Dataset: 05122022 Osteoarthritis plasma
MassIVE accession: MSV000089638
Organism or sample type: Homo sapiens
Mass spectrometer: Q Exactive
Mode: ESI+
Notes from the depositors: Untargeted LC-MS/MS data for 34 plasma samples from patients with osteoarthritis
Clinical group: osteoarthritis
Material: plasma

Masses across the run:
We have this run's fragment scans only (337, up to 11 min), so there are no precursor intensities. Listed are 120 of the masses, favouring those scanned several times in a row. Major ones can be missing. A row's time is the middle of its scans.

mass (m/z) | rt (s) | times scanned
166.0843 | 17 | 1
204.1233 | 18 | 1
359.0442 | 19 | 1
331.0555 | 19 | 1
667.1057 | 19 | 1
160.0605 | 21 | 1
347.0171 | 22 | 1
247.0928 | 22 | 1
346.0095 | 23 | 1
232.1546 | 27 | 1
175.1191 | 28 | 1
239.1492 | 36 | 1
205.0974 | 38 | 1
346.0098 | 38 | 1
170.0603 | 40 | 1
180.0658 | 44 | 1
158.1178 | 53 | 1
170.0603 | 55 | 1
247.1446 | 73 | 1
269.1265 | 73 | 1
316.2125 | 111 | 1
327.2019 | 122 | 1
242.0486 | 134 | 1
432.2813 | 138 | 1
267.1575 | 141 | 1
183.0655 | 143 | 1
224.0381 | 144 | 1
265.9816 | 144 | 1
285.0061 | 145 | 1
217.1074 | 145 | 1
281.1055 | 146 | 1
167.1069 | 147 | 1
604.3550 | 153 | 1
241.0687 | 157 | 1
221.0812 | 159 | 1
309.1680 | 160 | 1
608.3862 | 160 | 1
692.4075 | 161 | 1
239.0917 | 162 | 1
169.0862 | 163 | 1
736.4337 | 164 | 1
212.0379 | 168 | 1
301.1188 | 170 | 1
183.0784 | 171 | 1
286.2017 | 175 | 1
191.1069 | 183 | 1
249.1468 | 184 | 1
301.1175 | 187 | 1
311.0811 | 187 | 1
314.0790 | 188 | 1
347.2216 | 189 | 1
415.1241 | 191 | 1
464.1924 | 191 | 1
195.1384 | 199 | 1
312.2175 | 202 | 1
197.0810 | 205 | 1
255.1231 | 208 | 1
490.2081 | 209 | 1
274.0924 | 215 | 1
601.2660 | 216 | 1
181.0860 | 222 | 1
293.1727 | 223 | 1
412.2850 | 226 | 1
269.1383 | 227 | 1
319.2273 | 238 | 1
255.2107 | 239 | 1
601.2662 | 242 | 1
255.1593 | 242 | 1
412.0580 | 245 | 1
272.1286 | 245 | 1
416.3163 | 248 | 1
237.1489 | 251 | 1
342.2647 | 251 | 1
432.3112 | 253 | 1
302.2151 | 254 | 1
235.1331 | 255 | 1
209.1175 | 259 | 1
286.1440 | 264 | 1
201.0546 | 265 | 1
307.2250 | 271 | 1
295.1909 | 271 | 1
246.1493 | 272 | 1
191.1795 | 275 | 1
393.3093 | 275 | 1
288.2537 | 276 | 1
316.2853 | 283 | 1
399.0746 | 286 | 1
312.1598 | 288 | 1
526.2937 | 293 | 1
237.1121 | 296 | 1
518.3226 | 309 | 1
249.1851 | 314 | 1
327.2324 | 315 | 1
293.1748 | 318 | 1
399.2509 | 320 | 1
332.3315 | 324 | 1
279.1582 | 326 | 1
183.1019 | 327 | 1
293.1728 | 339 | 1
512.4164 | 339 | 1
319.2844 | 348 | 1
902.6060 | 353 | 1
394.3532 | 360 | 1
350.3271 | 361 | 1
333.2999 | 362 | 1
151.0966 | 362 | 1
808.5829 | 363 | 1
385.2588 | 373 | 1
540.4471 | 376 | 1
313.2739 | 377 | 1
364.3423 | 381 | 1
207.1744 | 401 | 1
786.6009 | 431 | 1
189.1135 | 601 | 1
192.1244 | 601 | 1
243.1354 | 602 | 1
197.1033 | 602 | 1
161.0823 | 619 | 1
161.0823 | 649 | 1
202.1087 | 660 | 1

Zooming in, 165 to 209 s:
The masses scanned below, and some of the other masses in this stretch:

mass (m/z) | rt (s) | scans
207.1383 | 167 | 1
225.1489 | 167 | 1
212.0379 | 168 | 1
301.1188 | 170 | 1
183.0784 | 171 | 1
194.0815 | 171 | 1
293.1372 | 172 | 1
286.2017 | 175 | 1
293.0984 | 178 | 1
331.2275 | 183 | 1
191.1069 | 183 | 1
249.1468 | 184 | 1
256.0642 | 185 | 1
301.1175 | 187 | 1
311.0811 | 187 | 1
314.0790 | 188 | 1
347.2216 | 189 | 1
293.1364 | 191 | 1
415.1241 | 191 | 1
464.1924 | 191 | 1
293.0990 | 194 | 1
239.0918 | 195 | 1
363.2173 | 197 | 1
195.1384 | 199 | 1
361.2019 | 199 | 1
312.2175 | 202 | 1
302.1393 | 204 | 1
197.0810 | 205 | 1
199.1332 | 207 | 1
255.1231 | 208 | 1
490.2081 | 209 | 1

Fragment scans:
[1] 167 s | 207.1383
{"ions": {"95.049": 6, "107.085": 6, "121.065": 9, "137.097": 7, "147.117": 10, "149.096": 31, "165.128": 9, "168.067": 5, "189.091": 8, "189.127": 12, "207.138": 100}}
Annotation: The ion is C13H19O2+.
Peaks: 207.138 precursor | 189.127 C13H17O+ (H2O lost) | 165.128 C11H17O+ (C2H2O lost) | 149.096 C10H13O+ (C3H6O lost) | 147.117 C11H15+ (C2H4O2 lost) | 137.097 C9H13O+ (C4H6O lost) | 121.065 C8H9O+ (C5H10O lost) | 107.085 C8H11+ | 95.049 C6H7O+

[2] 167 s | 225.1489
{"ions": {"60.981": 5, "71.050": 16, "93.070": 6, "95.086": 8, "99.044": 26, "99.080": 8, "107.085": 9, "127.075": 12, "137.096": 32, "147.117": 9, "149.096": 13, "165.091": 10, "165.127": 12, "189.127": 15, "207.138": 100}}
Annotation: Likely formula C13H20O3 ([M+H]+, ion C13H21O3+).
Peaks: 207.138 C13H19O2+ (H2O lost) | 189.127 C13H17O+ (2 H2O lost) | 165.127 C11H17O+ (C2H4O2 lost) | 165.091 C10H13O2+ (C3H8O lost) | 149.096 C10H13O+ (C3H8O2 lost) | 147.117 C11H15+ (C2H6O3 lost) | 137.096 C9H13O+ (C4H8O2 lost) | 127.075 C7H11O2+ (C6H10O lost) | 107.085 C8H11+ | 99.080 C6H11O+ | 99.044 C5H7O2+ | 95.086 C7H11+ | 93.070 C7H9+ | 71.050 C4H7O+

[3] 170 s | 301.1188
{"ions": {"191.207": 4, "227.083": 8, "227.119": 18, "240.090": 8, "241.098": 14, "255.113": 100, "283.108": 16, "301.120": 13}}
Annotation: Likely formula C16H16N2O4 ([M+H]+, ion C16H17N2O4+).
Candidates for C16H16N2O4 [M+H]+, with the chance of each: 0.05 C=CC1=C(C)C(=CC2=C(C)C(=CCC(=O)O)C(=O)N2)NC1=O (in silico) | 0.05 C=CC1=C(C)C(=O)NC1=CC1=C(C)C(=CCC(=O)O)C(=O)N1 (in silico) | 0.90 something else
Peaks: 301.120 precursor | 283.108 C16H15N2O3+ (H2O lost) | 255.113 C15H15N2O2+ (CH2O2 lost) | 241.098 C14H13N2O2+ (C2H4O2 lost) | 227.119 C14H15N2O+ (C2H2O3 lost)

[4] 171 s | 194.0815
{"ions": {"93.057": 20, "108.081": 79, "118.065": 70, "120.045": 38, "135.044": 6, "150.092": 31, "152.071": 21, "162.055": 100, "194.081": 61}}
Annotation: [M+H]+ of C10H11NO3, probably methyl 4-acetamidobenzoate, COC(=O)c1ccc(NC(C)=O)cc1.
Candidates for C10H11NO3 [M+H]+, with the chance of each: 0.74 methyl 4-acetamidobenzoate, COC(=O)c1ccc(NC(C)=O)cc1 | 0.26 something else
Peaks: 194.081 precursor | 162.055 C9H8NO2+ (CH4O lost) | 152.071 C8H10NO2+ (C2H2O lost) | 150.092 C9H12NO+ (CO2 lost) | 135.044 C8H7O2+ (piece *c1ccc(C(=O)OC)cc1) | 120.045 C7H6NO+ (C3H6O2 lost) | 118.065 C8H8N+ (C2H4O3 lost) | 108.081 C7H10N+ (C3H2O3 lost) | 93.057 C6H7N+•

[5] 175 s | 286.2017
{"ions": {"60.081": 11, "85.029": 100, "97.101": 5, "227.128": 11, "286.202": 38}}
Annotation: The ion is C15H28NO4+.
Peaks: 286.202 precursor | 227.128 C12H19O4+ (C3H9N lost) | 97.101 C7H13+ | 85.029 C4H5O2+ | 60.081 C3H10N+

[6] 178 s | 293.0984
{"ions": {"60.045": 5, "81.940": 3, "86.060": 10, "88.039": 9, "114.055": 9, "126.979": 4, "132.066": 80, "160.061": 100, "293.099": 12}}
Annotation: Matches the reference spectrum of EDTA. Formula C10H16N2O8, ion [M+H]+, structure O=C(O)CN(CCN(CC(=O)O)CC(=O)O)CC(=O)O.
Peaks: 293.099 precursor | 160.061 C6H10NO4+ (piece *CCN(CC(=O)O)CC(=O)O) | 132.066 C5H10NO3+ | 114.055 C5H8NO2+ | 88.039 C3H6NO2+ | 86.060 C4H8NO+ | 60.045 C2H6NO+

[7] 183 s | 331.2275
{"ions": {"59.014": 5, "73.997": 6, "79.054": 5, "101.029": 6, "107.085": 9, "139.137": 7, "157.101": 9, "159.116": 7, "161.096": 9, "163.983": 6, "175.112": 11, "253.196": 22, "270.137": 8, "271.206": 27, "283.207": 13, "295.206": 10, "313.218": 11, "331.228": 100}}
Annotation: The ion is C21H31O3+.
Candidates for C21H30O3 [M+H]+, with the chance of each: 0.18 16,17-Epoxypregnenolone, CC(=O)C12OC1CC1C3CC=C4CC(O)CCC4(C)C3CCC12C | 0.13 hydroxyprogesterone, CC(=O)C1(O)CCC2C3CCC4=CC(=O)CCC4(C)C3CCC21C | 0.07 19-Hydroxyprogesterone, CC(=O)C1CCC2C3CCC4=CC(=O)CCC4(CO)C3CCC12C | 0.05 CC12CCC(=O)C=C1C=CC1C2CCC2(C)C(C(O)CO)CCC12 | 0.04 CC(=O)C12CCC3C4CC(=C5CC(O)CCC5(C)C4CCC31C)O2 | 0.53 something else
Peaks: 331.228 precursor | 313.218 C21H29O2+ (H2O lost) | 295.206 C21H27O+ (2 H2O lost) | 283.207 C20H27O+ (CH4O2 lost) | 271.206 C19H27O+ (C2H4O2 lost) | 253.196 C19H25+ (C2H6O3 lost) | 175.112 C12H15O+ | 161.096 C11H13O+ | 159.116 C12H15+ | 157.101 C12H13+ | 107.085 C8H11+ | 79.054 C6H7+ | 59.014 C2H3O2+

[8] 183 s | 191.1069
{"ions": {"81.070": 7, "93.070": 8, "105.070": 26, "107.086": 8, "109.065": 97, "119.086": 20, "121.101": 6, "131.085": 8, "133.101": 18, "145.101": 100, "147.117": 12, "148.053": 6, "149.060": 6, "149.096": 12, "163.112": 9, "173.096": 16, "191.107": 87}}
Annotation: The ion is C12H15O2+.
Peaks: 191.107 precursor | 173.096 C12H13O+ (H2O lost) | 163.112 C11H15O+ (CO lost) | 149.096 C10H13O+ (C2H2O lost) | 149.060 C9H9O2+ (C3H6 lost) | 147.117 C11H15+ (CO2 lost) | 145.101 C11H13+ (CH2O2 lost) | 133.101 C10H13+ (C2H2O2 lost) | 131.085 C10H11+ (C2H4O2 lost) | 121.101 C9H13+ (C3H2O2 lost) | 119.086 C9H11+ (C3H4O2 lost) | 109.065 C7H9O+ (C5H6O lost) | 107.086 C8H11+ (C4H4O2 lost) | 105.070 C8H9+ (C4H6O2 lost) | 93.070 C7H9+ (C5H6O2 lost) | 81.070 C6H9+

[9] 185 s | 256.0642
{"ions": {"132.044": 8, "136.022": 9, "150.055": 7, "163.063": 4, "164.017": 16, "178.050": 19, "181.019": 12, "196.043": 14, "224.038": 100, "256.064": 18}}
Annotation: Likely formula C11H13NO4S ([M+H]+, ion C11H14NO4S+).
Peaks: 256.064 precursor | 224.038 C10H10NO3S+ (CH4O lost) | 196.043 C9H10NO2S+ (C2H4O2 lost) | 181.019 C8H7NO2S+• | 178.050 C9H8NO3+ (C2H6OS lost) | 164.017 C8H6NOS+ (C3H8O3 lost) | 150.055 C8H8NO2+ | 136.022 C7H6NS+ | 132.044 C8H6NO+

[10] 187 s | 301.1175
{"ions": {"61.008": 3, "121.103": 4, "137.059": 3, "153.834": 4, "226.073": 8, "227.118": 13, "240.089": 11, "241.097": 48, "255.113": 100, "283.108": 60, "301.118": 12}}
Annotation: Likely formula C16H16N2O4 ([M+H]+, ion C16H17N2O4+).
Candidates for C16H16N2O4 [M+H]+, with the chance of each: 0.16 C=CC1=C(C)C(=CC2=NC(=O)C(CCC(=O)O)=C2C)NC1=O | 0.84 something else
Peaks: 301.118 precursor | 283.108 C16H15N2O3+ (H2O lost) | 255.113 C15H15N2O2+ (CH2O2 lost) | 241.097 C14H13N2O2+ (C2H4O2 lost) | 240.089 C14H12N2O2+• | 227.118 C14H15N2O+ (C2H2O3 lost)

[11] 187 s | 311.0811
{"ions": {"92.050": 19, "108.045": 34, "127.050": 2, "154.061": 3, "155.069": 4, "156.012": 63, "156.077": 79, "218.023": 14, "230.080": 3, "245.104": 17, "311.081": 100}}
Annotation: [M+H]+, C12H14N4O4S, O=S(=O)(Nc1cc(OC)nc(OC)n1)c1ccc(N)cc1, Sulfadimethoxine [level 2] The isomer Sulfadoxine (COc1ncnc(NS(=O)(=O)c2ccc(N)cc2)c1OC) fits about as well.
Peaks: 311.081 precursor | 245.104 C12H13N4O2+ (H2O2S lost) | 218.023 C6H8N3O4S+ (C6H7N lost) | 156.077 C6H10N3O2+ | 156.012 C6H6NO2S+ | 154.061 C6H8N3O2+ | 127.050 C5H7N2O2+ | 108.045 C6H6NO+ | 92.050 C6H6N+

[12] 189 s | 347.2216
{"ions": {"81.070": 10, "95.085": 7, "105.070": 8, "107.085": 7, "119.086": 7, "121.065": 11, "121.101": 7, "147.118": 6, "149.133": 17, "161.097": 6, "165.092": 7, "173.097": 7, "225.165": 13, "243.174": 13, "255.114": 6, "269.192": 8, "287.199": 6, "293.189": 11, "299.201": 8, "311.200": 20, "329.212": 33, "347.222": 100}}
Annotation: The ion is C21H31O4+.
Peaks: 347.222 precursor | 329.212 C21H29O3+ (H2O lost) | 311.200 C21H27O2+ (2 H2O lost) | 299.201 C20H27O2+ (CH4O2 lost) | 243.174 C17H23O+ | 225.165 C17H21+ | 173.097 C12H13O+ | 165.092 C10H13O2+ | 161.097 C11H13O+ | 149.133 C11H17+ | 147.118 C11H15+ | 121.101 C9H13+ | 121.065 C8H9O+ | 119.086 C9H11+ | 107.085 C8H11+ | 105.070 C8H9+ | 95.085 C7H11+ | 81.070 C6H9+

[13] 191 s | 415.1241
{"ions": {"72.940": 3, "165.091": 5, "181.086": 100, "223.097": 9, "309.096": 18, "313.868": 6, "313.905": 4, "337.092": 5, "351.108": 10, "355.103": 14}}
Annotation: Best ion formula, uncertain: C18H23O11+.
Peaks: 355.103 C16H19O9+ (C2H4O2 lost) | 351.108 C17H19O8+ (CH2O2 + H2O lost) | 337.092 C16H17O8+ (C2H6O3 lost) | 223.097 C12H15O4+ | 181.086 C10H13O3+ | 165.091 C10H13O2+

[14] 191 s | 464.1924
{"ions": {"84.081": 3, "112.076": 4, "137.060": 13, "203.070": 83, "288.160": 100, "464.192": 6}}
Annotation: The ion is C23H30NO9+. Class: Organooxygen compounds.
Peaks: 464.192 precursor | 288.160 C17H22NO3+ | 203.070 C12H11O3+ | 137.060 C8H9O2+

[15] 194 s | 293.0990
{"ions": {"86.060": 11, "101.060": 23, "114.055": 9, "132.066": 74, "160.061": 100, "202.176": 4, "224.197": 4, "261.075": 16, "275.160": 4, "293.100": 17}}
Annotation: EDTA, O=C(O)CN(CCN(CC(=O)O)CC(=O)O)CC(=O)O; C10H16N2O8, [M+H]+. No standard was run.
Candidates for C10H16N2O8 [M+H]+, with the chance of each: 0.91 EDTA, O=C(O)CN(CCN(CC(=O)O)CC(=O)O)CC(=O)O | 0.09 something else
Peaks: 293.100 precursor | 160.061 C6H10NO4+ (piece *CCN(CC(=O)O)CC(=O)O) | 132.066 C5H10NO3+ | 114.055 C5H8NO2+ | 101.060 C5H9O2+ | 86.060 C4H8NO+

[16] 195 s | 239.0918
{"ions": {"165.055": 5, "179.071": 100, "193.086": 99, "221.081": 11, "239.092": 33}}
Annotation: Likely formula C12H14O5 ([M+H]+, ion C12H15O5+).
Candidates for C12H14O5 [M+H]+, with the chance of each: 0.26 3-carboxy-4-methyl-5-propylene-2-furanpropanoic acid, CC=Cc1oc(CCC(=O)O)c(C(=O)O)c1C | 0.05 3,4-dimethyl-5-carboxyethyl-2-furanacrylic acid, Cc1c(C=CC(=O)O)oc(CCC(=O)O)c1C | 0.69 something else
Peaks: 239.092 precursor | 221.081 C12H13O4+ (H2O lost) | 193.086 C11H13O3+ (CH2O2 lost) | 179.071 C10H11O3+ (C2H4O2 lost) | 165.055 C9H9O3+ (C3H6O2 lost)

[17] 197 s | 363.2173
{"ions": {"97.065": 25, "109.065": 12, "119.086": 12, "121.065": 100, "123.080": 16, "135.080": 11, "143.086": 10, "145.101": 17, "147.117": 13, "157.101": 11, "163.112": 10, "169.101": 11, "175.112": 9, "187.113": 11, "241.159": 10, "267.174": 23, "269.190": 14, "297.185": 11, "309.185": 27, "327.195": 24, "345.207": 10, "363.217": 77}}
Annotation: C21H30O5, seen as [M+H]+. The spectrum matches Hydrocortisone, C(=O)(CO)C1(O)CCC2C3CCC4=CC(=O)CCC4(C)C3C(O)CC21C (MSI level 2).
Peaks: 363.217 precursor | 345.207 C21H29O4+ (H2O lost) | 327.195 C21H27O3+ (2 H2O lost) | 309.185 C21H25O2+ (3 H2O lost) | 297.185 C20H25O2+ | 269.190 C19H25O+ (C2H6O4 lost) | 267.174 C19H23O+ | 241.159 C17H21O+ | 187.113 C13H15O+ | 175.112 C12H15O+ | 169.101 C13H13+ | 163.112 C11H15O+ | 157.101 C12H13+ | 147.117 C11H15+ | 145.101 C11H13+ | 143.086 C11H11+ | 135.080 C9H11O+ | 123.080 C8H11O+ | 121.065 C8H9O+ | 119.086 C9H11+ | 109.065 C7H9O+ | 97.065 C6H9O+

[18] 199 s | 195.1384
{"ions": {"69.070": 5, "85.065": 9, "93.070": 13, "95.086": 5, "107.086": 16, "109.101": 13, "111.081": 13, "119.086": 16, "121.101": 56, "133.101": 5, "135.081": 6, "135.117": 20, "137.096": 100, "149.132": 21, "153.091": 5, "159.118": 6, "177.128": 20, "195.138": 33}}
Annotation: The ion is C12H19O2+.
Candidates for C12H18O2 [M+H]+, with the chance of each: 0.11 3,4,4-trimethyl-5-(2-oxopropyl)cyclohex-2-en-1-one, CC(=O)CC1CC(=O)C=C(C)C1(C)C | 0.07 7,7-dimethyl-1-(2-oxopropyl)bicyclo[2.2.1]heptan-2-one, CC(=O)CC12CCC(CC1=O)C2(C)C | 0.82 something else
Peaks: 195.138 precursor | 177.128 C12H17O+ (H2O lost) | 159.118 C12H15+ (2 H2O lost) | 153.091 C9H13O2+ (C3H6 lost) | 149.132 C11H17+ (CH2O2 lost) | 137.096 C9H13O+ (C3H6O lost) | 135.117 C10H15+ (C2H4O2 lost) | 135.081 C9H11O+ (C3H8O lost) | 133.101 C10H13+ (C2H6O2 lost) | 121.101 C9H13+ (C3H6O2 lost) | 119.086 C9H11+ (C3H8O2 lost) | 111.081 C7H11O+ (C5H8O lost) | 109.101 C8H13+ (C4H6O2 lost) | 107.086 C8H11+ (C4H8O2 lost) | 95.086 C7H11+ | 93.070 C7H9+ | 85.065 C5H9O+ | 69.070 C5H9+

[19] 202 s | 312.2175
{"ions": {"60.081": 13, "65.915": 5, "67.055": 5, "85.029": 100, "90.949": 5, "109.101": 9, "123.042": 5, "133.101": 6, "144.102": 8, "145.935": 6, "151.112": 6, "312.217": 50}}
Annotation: The ion is C17H30NO4+.
Peaks: 312.217 precursor | 151.112 C10H15O+ | 144.102 C7H14NO2+ | 133.101 C10H13+ | 109.101 C8H13+ | 85.029 C4H5O2+ | 67.055 C5H7+ | 60.081 C3H10N+

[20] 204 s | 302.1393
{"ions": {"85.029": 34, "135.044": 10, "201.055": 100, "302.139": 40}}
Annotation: The ion is C17H20NO4+.
Peaks: 302.139 precursor | 201.055 C12H9O3+ | 135.044 C8H7O2+ | 85.029 C4H5O2+

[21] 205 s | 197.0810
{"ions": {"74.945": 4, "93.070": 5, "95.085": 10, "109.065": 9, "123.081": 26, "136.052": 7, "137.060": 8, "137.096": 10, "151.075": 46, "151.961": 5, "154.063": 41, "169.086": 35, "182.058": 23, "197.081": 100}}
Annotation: Likely formula C10H12O4 ([M+H]+, ion C10H13O4+).
Candidates for C10H12O4 [M+H]+, with the chance of each: 0.07 2,6-dimethoxy-3,5-dimethylcyclohexa-2,5-diene-1,4-dione, COC1=C(C)C(=O)C(C)=C(OC)C1=O | 0.05 Aurantiogliocladin, COC1=C(OC)C(=O)C(C)=C(C)C1=O | 0.04 4,5-dimethoxy-3,6-dimethylcyclohexa-3,5-diene-1,2-dione, COC1=C(C)C(=O)C(=O)C(C)=C1OC | 0.84 something else
Peaks: 197.081 precursor | 182.058 C9H10O4+• | 169.086 C9H13O3+ (CO lost) | 154.063 C8H10O3+• | 151.075 C9H11O2+ (CH2O2 lost) | 137.060 C8H9O2+ (C2H4O2 lost) | 136.052 C8H8O2+• | 123.081 C8H11O+ (C2H2O3 lost) | 109.065 C7H9O+ (C3H4O3 lost) | 95.085 C7H11+ | 93.070 C7H9+

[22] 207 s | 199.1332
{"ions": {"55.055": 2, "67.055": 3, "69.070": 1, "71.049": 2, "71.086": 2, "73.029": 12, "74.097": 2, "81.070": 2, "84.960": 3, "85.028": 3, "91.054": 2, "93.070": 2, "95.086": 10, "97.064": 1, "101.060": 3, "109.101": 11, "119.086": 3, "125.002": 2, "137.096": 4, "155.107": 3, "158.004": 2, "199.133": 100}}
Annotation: The ion is C11H19O3+.
Peaks: 199.133 precursor | 155.107 C9H15O2+ (C2H4O lost) | 137.096 C9H13O+ (C2H6O2 lost) | 119.086 C9H11+ | 109.101 C8H13+ (C3H6O3 lost) | 101.060 C5H9O2+ (C6H10O lost) | 97.064 C6H9O+ | 95.086 C7H11+ | 93.070 C7H9+ | 91.054 C7H7+ | 85.028 C4H5O2+ | 81.070 C6H9+ | 73.029 C3H5O2+ | 71.086 C5H11+ | 71.049 C4H7O+ | 69.070 C5H9+ | 67.055 C5H7+ | 55.055 C4H7+

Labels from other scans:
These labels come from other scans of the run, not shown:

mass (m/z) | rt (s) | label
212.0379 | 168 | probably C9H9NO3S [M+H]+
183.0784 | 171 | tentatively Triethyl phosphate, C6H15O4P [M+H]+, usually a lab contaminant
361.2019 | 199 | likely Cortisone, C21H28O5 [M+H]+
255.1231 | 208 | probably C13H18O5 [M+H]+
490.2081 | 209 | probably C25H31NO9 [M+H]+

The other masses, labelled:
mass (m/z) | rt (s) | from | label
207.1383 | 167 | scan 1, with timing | probably [M+H-H2O]+ of the molecule that gives 225.1489 (C13H20O3)
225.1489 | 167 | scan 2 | probably C13H20O3 [M+H]+
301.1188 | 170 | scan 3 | probably C16H16N2O4 [M+H]+
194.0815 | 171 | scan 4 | likely methyl 4-acetamidobenzoate, C10H11NO3 [M+H]+
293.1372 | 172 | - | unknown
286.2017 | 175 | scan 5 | C15H28NO4+
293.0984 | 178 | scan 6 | putatively EDTA, C10H16N2O8 [M+H]+, usually a lab contaminant
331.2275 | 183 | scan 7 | C21H31O3+
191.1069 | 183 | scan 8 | C12H15O2+
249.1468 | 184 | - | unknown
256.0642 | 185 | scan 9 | probably C11H13NO4S [M+H]+
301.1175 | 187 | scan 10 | probably C16H16N2O4 [M+H]+
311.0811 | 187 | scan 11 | putatively Sulfadimethoxine or an isomer, C12H14N4O4S [M+H]+, often an added standard
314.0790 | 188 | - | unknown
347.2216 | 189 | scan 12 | C21H31O4+
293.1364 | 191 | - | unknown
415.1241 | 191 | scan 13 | tentatively C18H23O11+
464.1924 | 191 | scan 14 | C23H30NO9+
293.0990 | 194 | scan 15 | EDTA, C10H16N2O8 [M+H]+, usually a lab contaminant
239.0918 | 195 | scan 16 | probably C12H14O5 [M+H]+
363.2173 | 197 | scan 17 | putatively Hydrocortisone, C21H30O5 [M+H]+
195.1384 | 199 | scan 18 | C12H19O2+
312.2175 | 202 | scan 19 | C17H30NO4+
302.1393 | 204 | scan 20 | C17H20NO4+
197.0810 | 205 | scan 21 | probably C10H12O4 [M+H]+
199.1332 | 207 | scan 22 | C11H19O3+

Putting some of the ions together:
- At 167 s, 2 masses probably come from one molecule, C13H20O3: 225.1489 [M+H]+ and 207.1383 [M+H-H2O]+.